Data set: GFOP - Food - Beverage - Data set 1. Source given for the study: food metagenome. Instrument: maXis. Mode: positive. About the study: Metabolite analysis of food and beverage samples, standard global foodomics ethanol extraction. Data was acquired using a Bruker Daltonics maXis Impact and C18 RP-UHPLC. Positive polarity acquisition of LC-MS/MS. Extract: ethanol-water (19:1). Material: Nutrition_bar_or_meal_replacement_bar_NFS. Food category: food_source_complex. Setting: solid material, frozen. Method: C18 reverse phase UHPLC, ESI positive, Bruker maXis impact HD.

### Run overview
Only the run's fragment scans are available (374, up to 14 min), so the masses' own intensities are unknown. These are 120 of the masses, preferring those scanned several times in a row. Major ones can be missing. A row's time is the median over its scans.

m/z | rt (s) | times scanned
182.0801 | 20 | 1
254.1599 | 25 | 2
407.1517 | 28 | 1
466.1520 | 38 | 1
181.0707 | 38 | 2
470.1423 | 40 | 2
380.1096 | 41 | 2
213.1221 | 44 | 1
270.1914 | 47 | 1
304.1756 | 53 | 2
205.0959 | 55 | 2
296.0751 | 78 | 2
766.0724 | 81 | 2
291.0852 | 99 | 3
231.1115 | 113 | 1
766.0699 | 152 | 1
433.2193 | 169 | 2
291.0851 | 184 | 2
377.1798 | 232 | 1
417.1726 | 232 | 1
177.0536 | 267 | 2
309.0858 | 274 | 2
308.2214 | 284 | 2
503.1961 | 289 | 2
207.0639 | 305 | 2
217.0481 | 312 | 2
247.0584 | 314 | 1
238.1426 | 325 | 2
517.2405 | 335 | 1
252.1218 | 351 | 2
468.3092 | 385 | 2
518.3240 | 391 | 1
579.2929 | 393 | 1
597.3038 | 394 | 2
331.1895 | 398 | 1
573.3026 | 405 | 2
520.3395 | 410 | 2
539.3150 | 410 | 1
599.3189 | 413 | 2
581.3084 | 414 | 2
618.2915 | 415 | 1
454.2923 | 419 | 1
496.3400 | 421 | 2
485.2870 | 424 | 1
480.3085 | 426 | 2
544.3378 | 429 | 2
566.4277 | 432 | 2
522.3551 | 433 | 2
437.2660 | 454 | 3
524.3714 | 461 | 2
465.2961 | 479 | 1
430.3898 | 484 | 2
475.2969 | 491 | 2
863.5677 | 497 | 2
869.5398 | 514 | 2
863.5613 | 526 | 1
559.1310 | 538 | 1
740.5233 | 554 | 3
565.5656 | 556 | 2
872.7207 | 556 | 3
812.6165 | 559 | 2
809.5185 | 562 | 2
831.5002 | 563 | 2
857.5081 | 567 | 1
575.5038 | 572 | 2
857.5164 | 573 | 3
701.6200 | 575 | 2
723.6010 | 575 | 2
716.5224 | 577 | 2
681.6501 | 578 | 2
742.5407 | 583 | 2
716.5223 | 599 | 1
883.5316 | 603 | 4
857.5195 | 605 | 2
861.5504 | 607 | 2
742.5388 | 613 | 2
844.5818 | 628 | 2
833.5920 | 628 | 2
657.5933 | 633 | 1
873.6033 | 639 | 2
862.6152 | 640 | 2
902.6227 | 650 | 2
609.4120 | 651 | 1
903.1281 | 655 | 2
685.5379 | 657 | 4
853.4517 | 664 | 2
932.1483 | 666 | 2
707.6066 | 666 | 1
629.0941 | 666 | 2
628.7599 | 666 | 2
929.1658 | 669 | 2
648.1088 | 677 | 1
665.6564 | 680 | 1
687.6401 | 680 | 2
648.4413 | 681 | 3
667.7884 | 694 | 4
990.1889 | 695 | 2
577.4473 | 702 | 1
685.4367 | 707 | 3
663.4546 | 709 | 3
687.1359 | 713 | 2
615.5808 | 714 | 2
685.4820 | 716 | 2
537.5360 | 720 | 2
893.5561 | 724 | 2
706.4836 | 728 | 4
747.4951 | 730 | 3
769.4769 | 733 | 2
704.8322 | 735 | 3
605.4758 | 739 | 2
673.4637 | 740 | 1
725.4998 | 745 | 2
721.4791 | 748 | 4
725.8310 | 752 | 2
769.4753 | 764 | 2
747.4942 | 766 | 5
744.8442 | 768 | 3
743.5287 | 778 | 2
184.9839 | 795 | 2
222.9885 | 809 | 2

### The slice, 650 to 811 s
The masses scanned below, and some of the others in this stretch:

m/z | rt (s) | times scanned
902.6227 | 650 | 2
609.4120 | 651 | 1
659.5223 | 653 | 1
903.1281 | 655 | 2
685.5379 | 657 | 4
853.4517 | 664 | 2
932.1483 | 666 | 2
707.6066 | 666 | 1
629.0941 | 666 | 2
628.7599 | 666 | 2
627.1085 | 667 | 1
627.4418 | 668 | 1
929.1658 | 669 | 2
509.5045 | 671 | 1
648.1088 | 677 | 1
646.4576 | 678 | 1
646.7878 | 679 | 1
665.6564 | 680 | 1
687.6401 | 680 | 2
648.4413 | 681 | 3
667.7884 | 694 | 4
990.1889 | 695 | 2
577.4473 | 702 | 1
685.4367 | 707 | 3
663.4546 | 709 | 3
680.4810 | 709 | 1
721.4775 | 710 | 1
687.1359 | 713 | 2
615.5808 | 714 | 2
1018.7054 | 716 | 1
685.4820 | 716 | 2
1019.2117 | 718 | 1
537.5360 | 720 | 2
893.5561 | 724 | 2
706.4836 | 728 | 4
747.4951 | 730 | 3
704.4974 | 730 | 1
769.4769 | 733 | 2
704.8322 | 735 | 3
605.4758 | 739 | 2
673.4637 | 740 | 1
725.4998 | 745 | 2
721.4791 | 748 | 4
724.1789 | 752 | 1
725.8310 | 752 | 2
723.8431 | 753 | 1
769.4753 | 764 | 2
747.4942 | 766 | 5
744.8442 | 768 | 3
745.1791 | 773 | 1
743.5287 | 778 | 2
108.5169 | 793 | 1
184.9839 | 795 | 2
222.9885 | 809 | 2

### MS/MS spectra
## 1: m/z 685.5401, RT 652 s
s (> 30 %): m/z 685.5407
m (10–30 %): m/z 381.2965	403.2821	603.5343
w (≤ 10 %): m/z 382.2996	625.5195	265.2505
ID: Best ion formula, uncertain: C41H74NaO6+.

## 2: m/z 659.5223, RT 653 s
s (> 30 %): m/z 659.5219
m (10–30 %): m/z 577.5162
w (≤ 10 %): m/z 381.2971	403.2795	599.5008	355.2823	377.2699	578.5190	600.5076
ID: Best ion formula, uncertain: C39H72NaO6+.
Fragment ions: 377.2699 C23H37O4+; 403.2795 C23H40NaO4+; 659.5219 C39H72NaO6+ (precursor)

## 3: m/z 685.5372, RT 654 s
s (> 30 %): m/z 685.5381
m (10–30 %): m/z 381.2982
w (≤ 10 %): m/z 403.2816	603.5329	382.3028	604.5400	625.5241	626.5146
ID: Best ion formula, uncertain: C41H74NaO6+.

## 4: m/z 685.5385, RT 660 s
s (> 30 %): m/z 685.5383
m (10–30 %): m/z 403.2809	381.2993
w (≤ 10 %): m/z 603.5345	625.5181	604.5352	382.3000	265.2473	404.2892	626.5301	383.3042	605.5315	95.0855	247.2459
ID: Best ion formula, uncertain: C41H74NaO6+.
Fragment ions: 95.0855 C7H11+; 265.2473 C16H34NaO+; 685.5383 C41H74NaO6+ (precursor)

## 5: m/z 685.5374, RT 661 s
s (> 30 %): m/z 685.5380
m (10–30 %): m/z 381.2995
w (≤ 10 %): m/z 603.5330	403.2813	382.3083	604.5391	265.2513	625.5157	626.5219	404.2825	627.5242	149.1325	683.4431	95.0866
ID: Best ion formula, uncertain: C41H74NaO6+.
Fragment ions: 95.0866 C7H11+; 149.1325 C11H17+; 685.5380 C41H74NaO6+ (precursor)

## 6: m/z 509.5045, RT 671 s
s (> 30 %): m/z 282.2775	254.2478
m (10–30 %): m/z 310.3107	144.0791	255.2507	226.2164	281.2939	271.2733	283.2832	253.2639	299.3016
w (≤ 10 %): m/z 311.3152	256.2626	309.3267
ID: Tentatively N-[2-(tetradecanoylamino)ethyl]hexadecanamide, CCCCCCCCCCCCCCCC(=O)NCCNC(=O)CCCCCCCCCCCCC or a related isomer (C32H64N2O2, [M+H]+). Confidence 0.50. Class: Fatty Acyls.
Fragment ions: 226.2164 C14H28NO+; 253.2639 C16H33N2+; 254.2478 C16H32NO+; 256.2626 C16H34NO+; 271.2733 C16H35N2O+; 281.2939 C18H37N2+; 282.2775 C18H36NO+; 299.3016 C18H39N2O+; 309.3267 C20H41N2+; 310.3107 C20H40NO+ (C12H25NO lost)

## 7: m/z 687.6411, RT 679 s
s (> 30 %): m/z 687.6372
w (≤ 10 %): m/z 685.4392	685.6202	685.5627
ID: Ion formula C42H84N2NaO3+; adduct and structure open. Another ion of the same compound would help confirm this.

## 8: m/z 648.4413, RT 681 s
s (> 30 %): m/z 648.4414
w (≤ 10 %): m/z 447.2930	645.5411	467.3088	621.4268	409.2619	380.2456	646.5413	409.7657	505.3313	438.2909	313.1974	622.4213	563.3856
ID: Precursor loses HCN to 621.4268.

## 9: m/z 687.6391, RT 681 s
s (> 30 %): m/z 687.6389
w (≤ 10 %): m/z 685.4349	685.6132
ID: Ion formula C42H84N2NaO3+; adduct and structure open. Another ion of the same compound would help confirm this.

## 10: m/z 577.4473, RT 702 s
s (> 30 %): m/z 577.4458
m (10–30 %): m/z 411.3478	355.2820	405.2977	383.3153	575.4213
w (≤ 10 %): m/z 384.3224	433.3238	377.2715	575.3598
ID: Ion C33H62NaO6+, likely [M+Na]+ of C33H62O6; structure open. Confidence 0.94. Class: Glycerolipids.
Fragment ions: 383.3153 C23H43O4+ (C10H19NaO2 lost); 405.2977 C23H42NaO4+ (C10H20O2 lost); 411.3478 C25H47O4+ (C8H15NaO2 lost); 433.3238 C25H46NaO4+ (C8H16O2 lost); 577.4458 C33H62NaO6+ (precursor)

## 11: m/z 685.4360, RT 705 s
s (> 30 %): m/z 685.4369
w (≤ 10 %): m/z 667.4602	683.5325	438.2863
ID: Ion formula C42H63NaO4P+; adduct and structure open. Another ion of the same compound would help confirm this.

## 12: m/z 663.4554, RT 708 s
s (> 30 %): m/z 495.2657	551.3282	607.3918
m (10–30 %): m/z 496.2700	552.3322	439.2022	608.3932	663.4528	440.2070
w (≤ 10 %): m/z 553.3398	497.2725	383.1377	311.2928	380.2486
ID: [M+H]+, C42H63O4P, CC(C)(C)c1ccc(OP(=O)(Oc2ccc(C(C)(C)C)cc2C(C)(C)C)Oc2ccc(C(C)(C)C)cc2C(C)(C)C)c(C(C)(C)C)c1, Tris(2,4-di-tert-butylphenyl)phosphate [level 2]. Compound class: Organic acids and derivatives / Organic phosphoric acids and derivatives.
Fragment ions: 383.1377 C22H24O4P+; 439.2022 C26H32O4P+; 495.2657 C30H40O4P+ (C12H24 lost); 551.3282 C34H48O4P+ (C8H16 lost); 553.3398 C34H50O4P+ (C8H14 lost); 607.3918 C38H56O4P+ (C4H8 lost); 663.4528 C42H64O4P+ (precursor)

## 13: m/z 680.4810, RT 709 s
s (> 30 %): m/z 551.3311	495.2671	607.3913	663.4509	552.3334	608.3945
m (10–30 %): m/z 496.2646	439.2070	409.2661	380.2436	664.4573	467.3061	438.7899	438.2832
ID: Elutes with scan 12, and the two masses fit one molecule, C42H63O4P, as [M+H]+ there and [M+NH4]+ here. [M+NH4]+ of C42H63O4P, probably Tris(2,4-di-tert-butylphenyl)phosphate, CC(C)(C)c1ccc(OP(=O)(Oc2ccc(C(C)(C)C)cc2C(C)(C)C)Oc2ccc(C(C)(C)C)cc2C(C)(C)C)c(C(C)(C)C)c1. Confidence 0.78. Class: Organic phosphoric acids and derivatives.
Fragment ions: 495.2671 C30H40O4P+ (C12H27N lost); 551.3311 C34H48O4P+ (C8H19N lost); 607.3913 C38H56O4P+ (C4H11N lost); 663.4509 C42H64O4P+ (NH3 lost)
Candidates for C42H63O4P [M+NH4]+, with the chance of each: Tris(2,4-di-tert-butylphenyl)phosphate, CC(C)(C)c1ccc(OP(=O)(Oc2ccc(C(C)(C)C)cc2C(C)(C)C)Oc2ccc(C(C)(C)C)cc2C(C)(C)C)c(C(C)(C)C)c1 (0.78); none of these (0.22)

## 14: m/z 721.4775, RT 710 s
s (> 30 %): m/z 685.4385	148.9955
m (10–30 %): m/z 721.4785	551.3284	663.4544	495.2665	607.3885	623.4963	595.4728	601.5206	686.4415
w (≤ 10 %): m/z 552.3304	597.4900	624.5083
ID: Best ion formula, uncertain: C39H71NaO8P+. This scan alone may not settle the call. Much of the strong signal is not assigned to this ion.

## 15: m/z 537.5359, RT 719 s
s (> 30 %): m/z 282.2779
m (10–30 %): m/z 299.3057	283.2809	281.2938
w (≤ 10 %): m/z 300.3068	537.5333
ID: Tentatively N-[2-(hexadecanoylamino)ethyl]hexadecanamide, CCCCCCCCCCCCCCCC(=O)NCCNC(=O)CCCCCCCCCCCCCCC or a related isomer (C34H68N2O2, [M+H]+). Confidence 0.68. Class: Fatty Acyls.
Fragment ions: 281.2938 C18H37N2+; 282.2779 C18H36NO+; 299.3057 C18H39N2O+; 537.5333 C34H69N2O2+ (precursor)

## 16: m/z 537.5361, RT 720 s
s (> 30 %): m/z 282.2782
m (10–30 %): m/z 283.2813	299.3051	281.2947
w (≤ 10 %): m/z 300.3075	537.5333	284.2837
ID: Tentatively N-[2-(hexadecanoylamino)ethyl]hexadecanamide, CCCCCCCCCCCCCCCC(=O)NCCNC(=O)CCCCCCCCCCCCCCC or a related isomer (C34H68N2O2, [M+H]+). Confidence 0.68. Class: Fatty Acyls.
Fragment ions: 281.2947 C18H37N2+; 282.2782 C18H36NO+; 299.3051 C18H39N2O+; 537.5333 C34H69N2O2+ (precursor)

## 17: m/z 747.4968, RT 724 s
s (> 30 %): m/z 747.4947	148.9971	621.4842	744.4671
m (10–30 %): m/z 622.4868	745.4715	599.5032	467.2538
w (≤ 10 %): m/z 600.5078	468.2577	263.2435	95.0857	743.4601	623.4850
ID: Tentatively CCCCCC=CCC=CCCCCCCCC(=O)OCC(COP(=O)(O)OCC)OC(=O)CCCCCCCC=CCC=CCCCCC or a related isomer (C41H73O8P, [M+Na]+). Confidence 0.51. Class: Glycerophospholipids.
Fragment ions: 95.0857 C7H11+; 747.4947 C41H73NaO8P+ (precursor)

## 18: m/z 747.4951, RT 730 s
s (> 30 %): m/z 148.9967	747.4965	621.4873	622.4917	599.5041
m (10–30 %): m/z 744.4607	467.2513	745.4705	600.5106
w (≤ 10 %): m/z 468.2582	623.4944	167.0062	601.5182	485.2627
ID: Tentatively CCCCCC=CCC=CCCCCCCCC(=O)OCC(COP(=O)(O)OCC)OC(=O)CCCCCCCC=CCC=CCCCCC or a related isomer (C41H73O8P, [M+Na]+). Confidence 0.52. Class: Glycerophospholipids.
Fragment ions: 148.9967 C2H7NaO4P+; 167.0062 C2H9NaO5P+; 747.4965 C41H73NaO8P+ (precursor)

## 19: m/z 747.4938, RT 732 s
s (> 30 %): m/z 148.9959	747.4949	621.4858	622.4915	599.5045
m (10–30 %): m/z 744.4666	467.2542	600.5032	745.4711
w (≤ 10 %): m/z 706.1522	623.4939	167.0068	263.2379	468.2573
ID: Tentatively CCCCCC=CCC=CCCCCCCCC(=O)OCC(COP(=O)(O)OCC)OC(=O)CCCCCCCC=CCC=CCCCCC or a related isomer (C41H73O8P, [M+Na]+). Confidence 0.52. Class: Glycerophospholipids.
Fragment ions: 148.9959 C2H7NaO4P+; 167.0068 C2H9NaO5P+; 263.2379 C18H31O+; 599.5045 C39H67O4+ (C2H6NaO4P lost); 747.4949 C41H73NaO8P+ (precursor)

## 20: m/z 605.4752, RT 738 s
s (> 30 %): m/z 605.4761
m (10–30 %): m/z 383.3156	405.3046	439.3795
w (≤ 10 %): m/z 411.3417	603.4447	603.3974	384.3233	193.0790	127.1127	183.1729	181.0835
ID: Ion C35H66NaO6+, likely [M+Na]+ of C35H66O6; structure open. Confidence 0.88. Class: Glycerolipids. This scan alone may not settle the call.
Fragment ions: 127.1127 C8H15O+; 183.1729 C12H23O+; 383.3156 C23H43O4+; 439.3795 C27H51O4+ (C8H15NaO2 lost); 605.4761 C35H66NaO6+ (precursor)

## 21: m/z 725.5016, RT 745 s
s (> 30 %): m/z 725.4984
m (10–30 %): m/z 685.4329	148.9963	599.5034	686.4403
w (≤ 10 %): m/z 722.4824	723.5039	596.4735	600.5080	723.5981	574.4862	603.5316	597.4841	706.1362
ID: Best ion formula, uncertain: C41H74O8P+. This scan alone may not settle the call.

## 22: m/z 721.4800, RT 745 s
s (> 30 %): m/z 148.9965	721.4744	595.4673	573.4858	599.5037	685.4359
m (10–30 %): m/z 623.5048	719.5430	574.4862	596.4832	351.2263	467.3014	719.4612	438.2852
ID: Ion C39H71NaO8P+, likely [M+Na]+ of C39H71O8P; structure open. Confidence 0.95. Class: Glycerophospholipids.
Fragment ions: 148.9965 C2H7NaO4P+; 599.5037 C37H68NaO4+ (C2H3O4P lost); 721.4744 C39H71NaO8P+ (precursor)
Candidates for C39H71O8P [M+Na]+, with the chance of each: CCC=CCC=CCC=CCCCCCCCC(=O)OC(COC(=O)CCCCCCCCCCCCCCC)COP(=O)(O)OCC (0.14); CCCCCC=CCC=CCC=CCCCCCCC(=O)OC(COC(=O)CCCCCCCCCCCCC)COP(=O)(O)OCC (in silico) (0.03); none of these (0.83)

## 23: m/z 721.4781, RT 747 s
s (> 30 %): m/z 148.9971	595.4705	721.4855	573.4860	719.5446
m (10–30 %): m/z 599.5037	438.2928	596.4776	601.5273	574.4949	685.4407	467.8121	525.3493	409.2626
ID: No confident match or formula.

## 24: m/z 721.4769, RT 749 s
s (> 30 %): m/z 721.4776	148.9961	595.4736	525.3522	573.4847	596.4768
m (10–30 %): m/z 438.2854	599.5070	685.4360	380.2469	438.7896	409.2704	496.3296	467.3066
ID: Ion C39H71NaO8P+, likely [M+Na]+ of C39H71O8P; structure open. Confidence 0.91. Class: Glycerophospholipids. This scan alone may not settle the call.
Fragment ions: 148.9961 C2H7NaO4P+; 721.4776 C39H71NaO8P+ (precursor)
Candidates for C39H71O8P [M+Na]+, with the chance of each: CCC=CCC=CCC=CCCCCCCCC(=O)OC(COC(=O)CCCCCCCCCCCCCCC)COP(=O)(O)OCC (0.13); CCCCCC=CCC=CCC=CCCCCCCC(=O)OC(COC(=O)CCCCCCCCCCCCC)COP(=O)(O)OCC (in silico) (0.03); none of these (0.84)

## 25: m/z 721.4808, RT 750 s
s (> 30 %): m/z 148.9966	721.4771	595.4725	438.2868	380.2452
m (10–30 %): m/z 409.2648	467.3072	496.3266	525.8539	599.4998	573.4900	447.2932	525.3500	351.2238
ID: Ion C39H71NaO8P+, likely [M+Na]+ of C39H71O8P; structure open. Confidence 0.89. Class: Glycerophospholipids. This scan alone may not settle the call.
Fragment ions: 148.9966 C2H7NaO4P+; 599.4998 C37H68NaO4+ (C2H3O4P lost); 721.4771 C39H71NaO8P+ (precursor)
Candidates for C39H71O8P [M+Na]+, with the chance of each: CCC=CCC=CCC=CCCCCCCCC(=O)OC(COC(=O)CCCCCCCCCCCCCCC)COP(=O)(O)OCC (0.12); none of these (0.88)

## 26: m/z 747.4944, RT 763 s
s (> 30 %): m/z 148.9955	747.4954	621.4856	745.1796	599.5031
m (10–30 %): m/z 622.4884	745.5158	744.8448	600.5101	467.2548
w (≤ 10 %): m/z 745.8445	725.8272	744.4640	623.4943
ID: Tentatively CCCCCC=CCC=CCCCCCCCC(=O)OCC(COP(=O)(O)OCC)OC(=O)CCCCCCCC=CCC=CCCCCC or a related isomer (C41H73O8P, [M+Na]+). Confidence 0.50. Class: Glycerophospholipids.
Fragment ions: 148.9955 C2H7NaO4P+; 747.4954 C41H73NaO8P+ (precursor)

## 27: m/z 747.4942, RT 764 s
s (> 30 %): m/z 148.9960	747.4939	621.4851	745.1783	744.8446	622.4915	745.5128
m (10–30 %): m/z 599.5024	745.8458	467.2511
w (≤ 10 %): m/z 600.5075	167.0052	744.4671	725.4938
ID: [M+Na]+ of C41H73O8P; probably CCCCCC=CCC=CCCCCCCCC(=O)OCC(COP(=O)(O)OCC)OC(=O)CCCCCCCC=CCC=CCCCCC or a near isomer. Confidence 0.84. Class: Glycerophospholipids.
Fragment ions: 148.9960 C2H7NaO4P+; 747.4939 C41H73NaO8P+ (precursor)
Candidates for C41H73O8P [M+Na]+, with the chance of each: CCCCCC=CCC=CCCCCCCCC(=O)OCC(COP(=O)(O)OCC)OC(=O)CCCCCCCC=CCC=CCCCCC (0.31); CCCC=CCC=CCCCCCCCC(=O)OCC(COP(=O)(O)OCC)OC(=O)CCCCCCCCCC=CCC=CCCCCC (0.21); CCCCC=CCC=CCCCCCCCC(=O)OCC(COP(=O)(O)OCC)OC(=O)CCCCCCCC=CCC=CCCCCCC (0.07); none of these (0.41)

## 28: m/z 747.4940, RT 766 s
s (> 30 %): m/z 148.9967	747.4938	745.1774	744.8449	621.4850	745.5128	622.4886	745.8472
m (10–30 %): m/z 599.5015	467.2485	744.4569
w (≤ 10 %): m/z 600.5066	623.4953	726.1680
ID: [M+Na]+ of C41H73O8P; probably CCCCCC=CCC=CCCCCCCCC(=O)OCC(COP(=O)(O)OCC)OC(=O)CCCCCCCC=CCC=CCCCCC or a near isomer. Confidence 0.85. Class: Glycerophospholipids.
Fragment ions: 148.9967 C2H7NaO4P+; 747.4938 C41H73NaO8P+ (precursor)
Candidates for C41H73O8P [M+Na]+, with the chance of each: CCCCCC=CCC=CCCCCCCCC(=O)OCC(COP(=O)(O)OCC)OC(=O)CCCCCCCC=CCC=CCCCCC (0.31); CCCC=CCC=CCCCCCCCC(=O)OCC(COP(=O)(O)OCC)OC(=O)CCCCCCCCCC=CCC=CCCCCC (0.21); CCCCC=CCC=CCCCCCCCC(=O)OCC(COP(=O)(O)OCC)OC(=O)CCCCCCCC=CCC=CCCCCCC (0.07); none of these (0.41)

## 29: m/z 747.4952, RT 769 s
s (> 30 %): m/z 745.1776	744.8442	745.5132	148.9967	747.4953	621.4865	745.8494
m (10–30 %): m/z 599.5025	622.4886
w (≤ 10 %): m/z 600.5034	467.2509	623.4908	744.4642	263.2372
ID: Best ion formula, uncertain: C41H73NaO8P+. Much of the strong signal is not assigned to this ion.

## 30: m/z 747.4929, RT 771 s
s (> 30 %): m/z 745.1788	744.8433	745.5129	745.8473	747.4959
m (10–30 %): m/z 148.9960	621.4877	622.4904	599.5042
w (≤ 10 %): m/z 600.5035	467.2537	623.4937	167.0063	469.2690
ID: Best ion formula, uncertain: C41H73NaO8P+. Much of the strong signal is not assigned to this ion.

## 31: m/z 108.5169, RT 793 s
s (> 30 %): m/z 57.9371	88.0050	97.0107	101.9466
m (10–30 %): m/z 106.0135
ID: Likely inorganic or metal-containing ion. This scan alone may not settle the call. Confidence 0.78.

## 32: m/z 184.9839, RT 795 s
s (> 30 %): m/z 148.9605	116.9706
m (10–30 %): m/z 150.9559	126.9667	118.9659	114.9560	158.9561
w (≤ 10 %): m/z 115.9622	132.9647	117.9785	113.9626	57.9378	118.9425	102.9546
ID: Likely inorganic or metal-containing ion. Confidence 0.80.

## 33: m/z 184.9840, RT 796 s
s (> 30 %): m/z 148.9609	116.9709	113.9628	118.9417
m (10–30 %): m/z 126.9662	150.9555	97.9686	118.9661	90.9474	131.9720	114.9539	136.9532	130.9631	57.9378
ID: Likely inorganic or metal-containing ion. Confidence 0.80.

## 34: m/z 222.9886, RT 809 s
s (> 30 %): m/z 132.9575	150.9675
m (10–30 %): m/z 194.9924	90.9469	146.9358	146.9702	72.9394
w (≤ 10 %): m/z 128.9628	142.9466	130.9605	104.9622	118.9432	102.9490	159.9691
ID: Likely inorganic or metal-containing ion. Confidence 0.80.

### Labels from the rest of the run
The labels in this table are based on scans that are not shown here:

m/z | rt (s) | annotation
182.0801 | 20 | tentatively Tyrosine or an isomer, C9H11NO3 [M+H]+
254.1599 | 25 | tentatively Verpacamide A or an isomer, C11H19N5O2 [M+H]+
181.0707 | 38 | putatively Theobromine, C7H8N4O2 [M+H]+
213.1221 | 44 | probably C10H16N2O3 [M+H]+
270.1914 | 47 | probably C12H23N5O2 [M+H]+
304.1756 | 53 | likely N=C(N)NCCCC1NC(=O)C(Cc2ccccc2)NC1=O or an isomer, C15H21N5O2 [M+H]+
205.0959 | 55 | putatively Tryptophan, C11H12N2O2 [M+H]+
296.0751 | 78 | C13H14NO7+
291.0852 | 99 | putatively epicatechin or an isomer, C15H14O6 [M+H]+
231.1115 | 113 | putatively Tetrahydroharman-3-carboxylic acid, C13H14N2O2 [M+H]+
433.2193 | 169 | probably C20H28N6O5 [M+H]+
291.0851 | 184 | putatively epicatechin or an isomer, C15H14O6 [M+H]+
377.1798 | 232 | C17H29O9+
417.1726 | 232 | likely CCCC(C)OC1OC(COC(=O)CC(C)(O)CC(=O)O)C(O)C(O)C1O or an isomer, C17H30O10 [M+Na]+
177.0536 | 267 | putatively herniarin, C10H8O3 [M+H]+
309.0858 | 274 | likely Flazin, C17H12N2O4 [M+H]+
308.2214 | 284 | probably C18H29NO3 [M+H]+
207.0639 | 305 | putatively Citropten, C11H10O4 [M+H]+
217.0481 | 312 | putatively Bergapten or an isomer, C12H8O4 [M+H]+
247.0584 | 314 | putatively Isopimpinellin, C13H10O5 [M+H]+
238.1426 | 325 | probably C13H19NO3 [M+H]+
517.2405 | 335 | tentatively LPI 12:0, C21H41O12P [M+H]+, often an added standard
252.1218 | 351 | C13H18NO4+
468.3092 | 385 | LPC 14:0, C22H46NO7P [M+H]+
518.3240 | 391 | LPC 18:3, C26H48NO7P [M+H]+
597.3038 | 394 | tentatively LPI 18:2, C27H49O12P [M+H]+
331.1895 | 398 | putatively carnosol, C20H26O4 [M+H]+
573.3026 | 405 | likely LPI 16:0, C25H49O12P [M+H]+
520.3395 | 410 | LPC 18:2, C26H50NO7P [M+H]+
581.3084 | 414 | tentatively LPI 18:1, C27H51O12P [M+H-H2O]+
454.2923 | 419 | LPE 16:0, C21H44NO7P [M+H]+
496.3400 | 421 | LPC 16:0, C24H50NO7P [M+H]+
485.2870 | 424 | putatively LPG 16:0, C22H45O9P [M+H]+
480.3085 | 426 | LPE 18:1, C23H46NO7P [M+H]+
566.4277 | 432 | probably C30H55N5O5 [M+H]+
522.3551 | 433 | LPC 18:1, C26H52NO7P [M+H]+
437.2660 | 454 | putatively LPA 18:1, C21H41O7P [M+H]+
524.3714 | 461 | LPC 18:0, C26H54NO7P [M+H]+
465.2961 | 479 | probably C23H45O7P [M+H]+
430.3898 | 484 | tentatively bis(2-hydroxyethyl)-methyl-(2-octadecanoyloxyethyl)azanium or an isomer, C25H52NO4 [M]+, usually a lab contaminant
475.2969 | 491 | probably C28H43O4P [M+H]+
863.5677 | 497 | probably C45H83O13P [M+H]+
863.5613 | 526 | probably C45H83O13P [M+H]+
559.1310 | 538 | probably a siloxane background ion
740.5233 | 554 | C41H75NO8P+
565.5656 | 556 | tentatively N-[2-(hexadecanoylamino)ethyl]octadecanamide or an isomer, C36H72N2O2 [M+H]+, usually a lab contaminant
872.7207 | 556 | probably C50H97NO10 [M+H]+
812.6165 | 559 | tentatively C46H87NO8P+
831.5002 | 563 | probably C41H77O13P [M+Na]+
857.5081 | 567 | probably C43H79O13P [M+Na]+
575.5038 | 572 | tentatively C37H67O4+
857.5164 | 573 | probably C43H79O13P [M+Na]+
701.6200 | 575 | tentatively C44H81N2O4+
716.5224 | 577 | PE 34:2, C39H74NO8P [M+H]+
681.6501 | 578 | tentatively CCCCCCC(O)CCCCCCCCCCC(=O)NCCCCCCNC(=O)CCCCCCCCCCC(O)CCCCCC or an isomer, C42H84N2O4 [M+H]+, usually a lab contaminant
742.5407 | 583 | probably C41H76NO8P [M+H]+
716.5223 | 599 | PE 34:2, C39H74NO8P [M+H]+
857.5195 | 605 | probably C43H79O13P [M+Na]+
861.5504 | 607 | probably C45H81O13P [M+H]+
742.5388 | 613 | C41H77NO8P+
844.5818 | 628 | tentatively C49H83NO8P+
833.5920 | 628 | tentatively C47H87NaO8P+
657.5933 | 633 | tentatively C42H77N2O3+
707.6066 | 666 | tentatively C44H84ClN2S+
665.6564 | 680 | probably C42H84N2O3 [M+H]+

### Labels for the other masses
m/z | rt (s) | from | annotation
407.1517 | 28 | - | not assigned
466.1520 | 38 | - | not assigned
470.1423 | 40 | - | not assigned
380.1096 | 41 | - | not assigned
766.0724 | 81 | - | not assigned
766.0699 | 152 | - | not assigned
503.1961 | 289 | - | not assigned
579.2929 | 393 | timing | probably [M+H-H2O]+ of the molecule that gives 597.3038 (tentatively LPI 18:2)
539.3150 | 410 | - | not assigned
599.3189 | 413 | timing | probably [M+H]+ of the molecule that gives 581.3084 (tentatively LPI 18:1)
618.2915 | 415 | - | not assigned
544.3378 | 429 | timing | probably [M+Na]+ of the molecule that gives 522.3551 (LPC 18:1)
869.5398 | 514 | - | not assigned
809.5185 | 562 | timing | probably [M+H]+ of the molecule that gives 831.5002 (C41H77O13P)
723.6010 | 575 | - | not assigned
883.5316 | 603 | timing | probably [M+Na]+ of the molecule that gives 861.5504 (C45H81O13P)
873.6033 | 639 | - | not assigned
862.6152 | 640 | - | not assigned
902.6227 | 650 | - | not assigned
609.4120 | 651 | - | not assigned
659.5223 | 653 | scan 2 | tentatively C39H72NaO6+
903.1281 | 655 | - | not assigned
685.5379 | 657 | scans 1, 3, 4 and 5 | tentatively C41H74NaO6+
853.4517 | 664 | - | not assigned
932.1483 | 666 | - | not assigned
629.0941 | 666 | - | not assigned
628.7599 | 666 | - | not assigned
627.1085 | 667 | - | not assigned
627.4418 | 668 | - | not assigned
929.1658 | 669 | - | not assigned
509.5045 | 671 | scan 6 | tentatively N-[2-(tetradecanoylamino)ethyl]hexadecanamide or an isomer, C32H64N2O2 [M+H]+, usually a lab contaminant
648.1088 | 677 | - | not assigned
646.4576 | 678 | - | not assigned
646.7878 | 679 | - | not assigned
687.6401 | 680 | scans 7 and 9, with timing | probably [M+Na]+ of the molecule that gives 665.6564 (C42H84N2O3)
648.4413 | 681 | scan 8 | not assigned
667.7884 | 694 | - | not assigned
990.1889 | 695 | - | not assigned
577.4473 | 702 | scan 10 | probably C33H62O6 [M+Na]+
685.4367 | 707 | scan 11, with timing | probably [M+Na]+ of the molecule that gives 663.4546 (putatively Tris(2,4-di-tert-butylphenyl)phosphate), usually a lab contaminant
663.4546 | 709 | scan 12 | putatively Tris(2,4-di-tert-butylphenyl)phosphate, C42H63O4P [M+H]+, usually a lab contaminant
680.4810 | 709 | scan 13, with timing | probably [M+NH4]+ of the molecule that gives 663.4546 (putatively Tris(2,4-di-tert-butylphenyl)phosphate), usually a lab contaminant
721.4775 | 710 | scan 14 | tentatively C39H71NaO8P+ (the spectrum may be mixed)
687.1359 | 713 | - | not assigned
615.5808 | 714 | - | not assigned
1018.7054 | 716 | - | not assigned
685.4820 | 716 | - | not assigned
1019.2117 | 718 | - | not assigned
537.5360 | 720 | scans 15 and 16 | tentatively N-[2-(hexadecanoylamino)ethyl]hexadecanamide or an isomer, C34H68N2O2 [M+H]+, usually a lab contaminant
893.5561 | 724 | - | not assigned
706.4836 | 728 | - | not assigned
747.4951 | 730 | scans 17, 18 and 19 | tentatively CCCCCC=CCC=CCCCCCCCC(=O)OCC(COP(=O)(O)OCC)OC(=O)CCCCCCCC=CCC=CCCCCC or an isomer, C41H73O8P [M+Na]+
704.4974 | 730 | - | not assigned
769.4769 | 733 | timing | probably [M+2Na-H]+ of the molecule that gives 747.4951 (C41H73O8P)
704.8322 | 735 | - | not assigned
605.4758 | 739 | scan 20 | probably C35H66O6 [M+Na]+
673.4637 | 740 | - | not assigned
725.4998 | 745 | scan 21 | tentatively C41H74O8P+
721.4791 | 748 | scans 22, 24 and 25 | probably C39H71O8P [M+Na]+
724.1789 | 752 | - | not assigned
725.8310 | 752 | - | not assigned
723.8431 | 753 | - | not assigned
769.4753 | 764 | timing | probably [M+2Na-H]+ of the molecule that gives 747.4942 (C41H73O8P)
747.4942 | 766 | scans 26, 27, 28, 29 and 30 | likely CCCCCC=CCC=CCCCCCCCC(=O)OCC(COP(=O)(O)OCC)OC(=O)CCCCCCCC=CCC=CCCCCC or an isomer, C41H73O8P [M+Na]+
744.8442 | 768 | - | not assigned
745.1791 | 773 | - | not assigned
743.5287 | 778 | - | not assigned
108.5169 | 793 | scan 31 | probably an inorganic or metal-containing ion
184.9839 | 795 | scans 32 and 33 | probably an inorganic or metal-containing ion
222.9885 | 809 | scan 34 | probably an inorganic or metal-containing ion

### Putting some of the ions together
- At 394 s, 2 masses probably come from one molecule, tentatively LPI 18:2 (C27H49O12P): 597.3038 [M+H]+ and 579.2929 [M+H-H2O]+.
- At 414 s, 2 masses probably come from one molecule, tentatively LPI 18:1 (C27H51O12P): 581.3084 [M+H-H2O]+ and 599.3189 [M+H]+.
- At 433 s, 2 masses probably come from one molecule, LPC 18:1 (C26H52NO7P): 522.3551 [M+H]+ and 544.3378 [M+Na]+.
- At 563 s, 2 masses probably come from one molecule, C41H77O13P: 831.5002 [M+Na]+ and 809.5185 [M+H]+.
- At 607 s, 2 masses probably come from one molecule, C45H81O13P: 861.5504 [M+H]+ and 883.5316 [M+Na]+.
- At 680 s, 2 masses probably come from one molecule, C42H84N2O3: 665.6564 [M+H]+ and 687.6401 [M+Na]+.
- At 709 s, 3 masses probably come from one molecule, putatively Tris(2,4-di-tert-butylphenyl)phosphate (C42H63O4P), usually a lab contaminant: 663.4546 [M+H]+, 685.4367 [M+Na]+ and 680.4810 [M+NH4]+.
- At 730 s, 2 masses probably come from one molecule, tentatively CCCCCC=CCC=CCCCCCCCC(=O)OCC(COP(=O)(O)OCC)OC(=O)CCCCCCCC=CCC=CCCCCC or an isomer (C41H73O8P): 747.4951 [M+Na]+ and 769.4769 [M+2Na-H]+.
- At 766 s, 2 masses probably come from one molecule, likely CCCCCC=CCC=CCCCCCCCC(=O)OCC(COP(=O)(O)OCC)OC(=O)CCCCCCCC=CCC=CCCCCC or an isomer (C41H73O8P): 747.4942 [M+Na]+ and 769.4753 [M+2Na-H]+.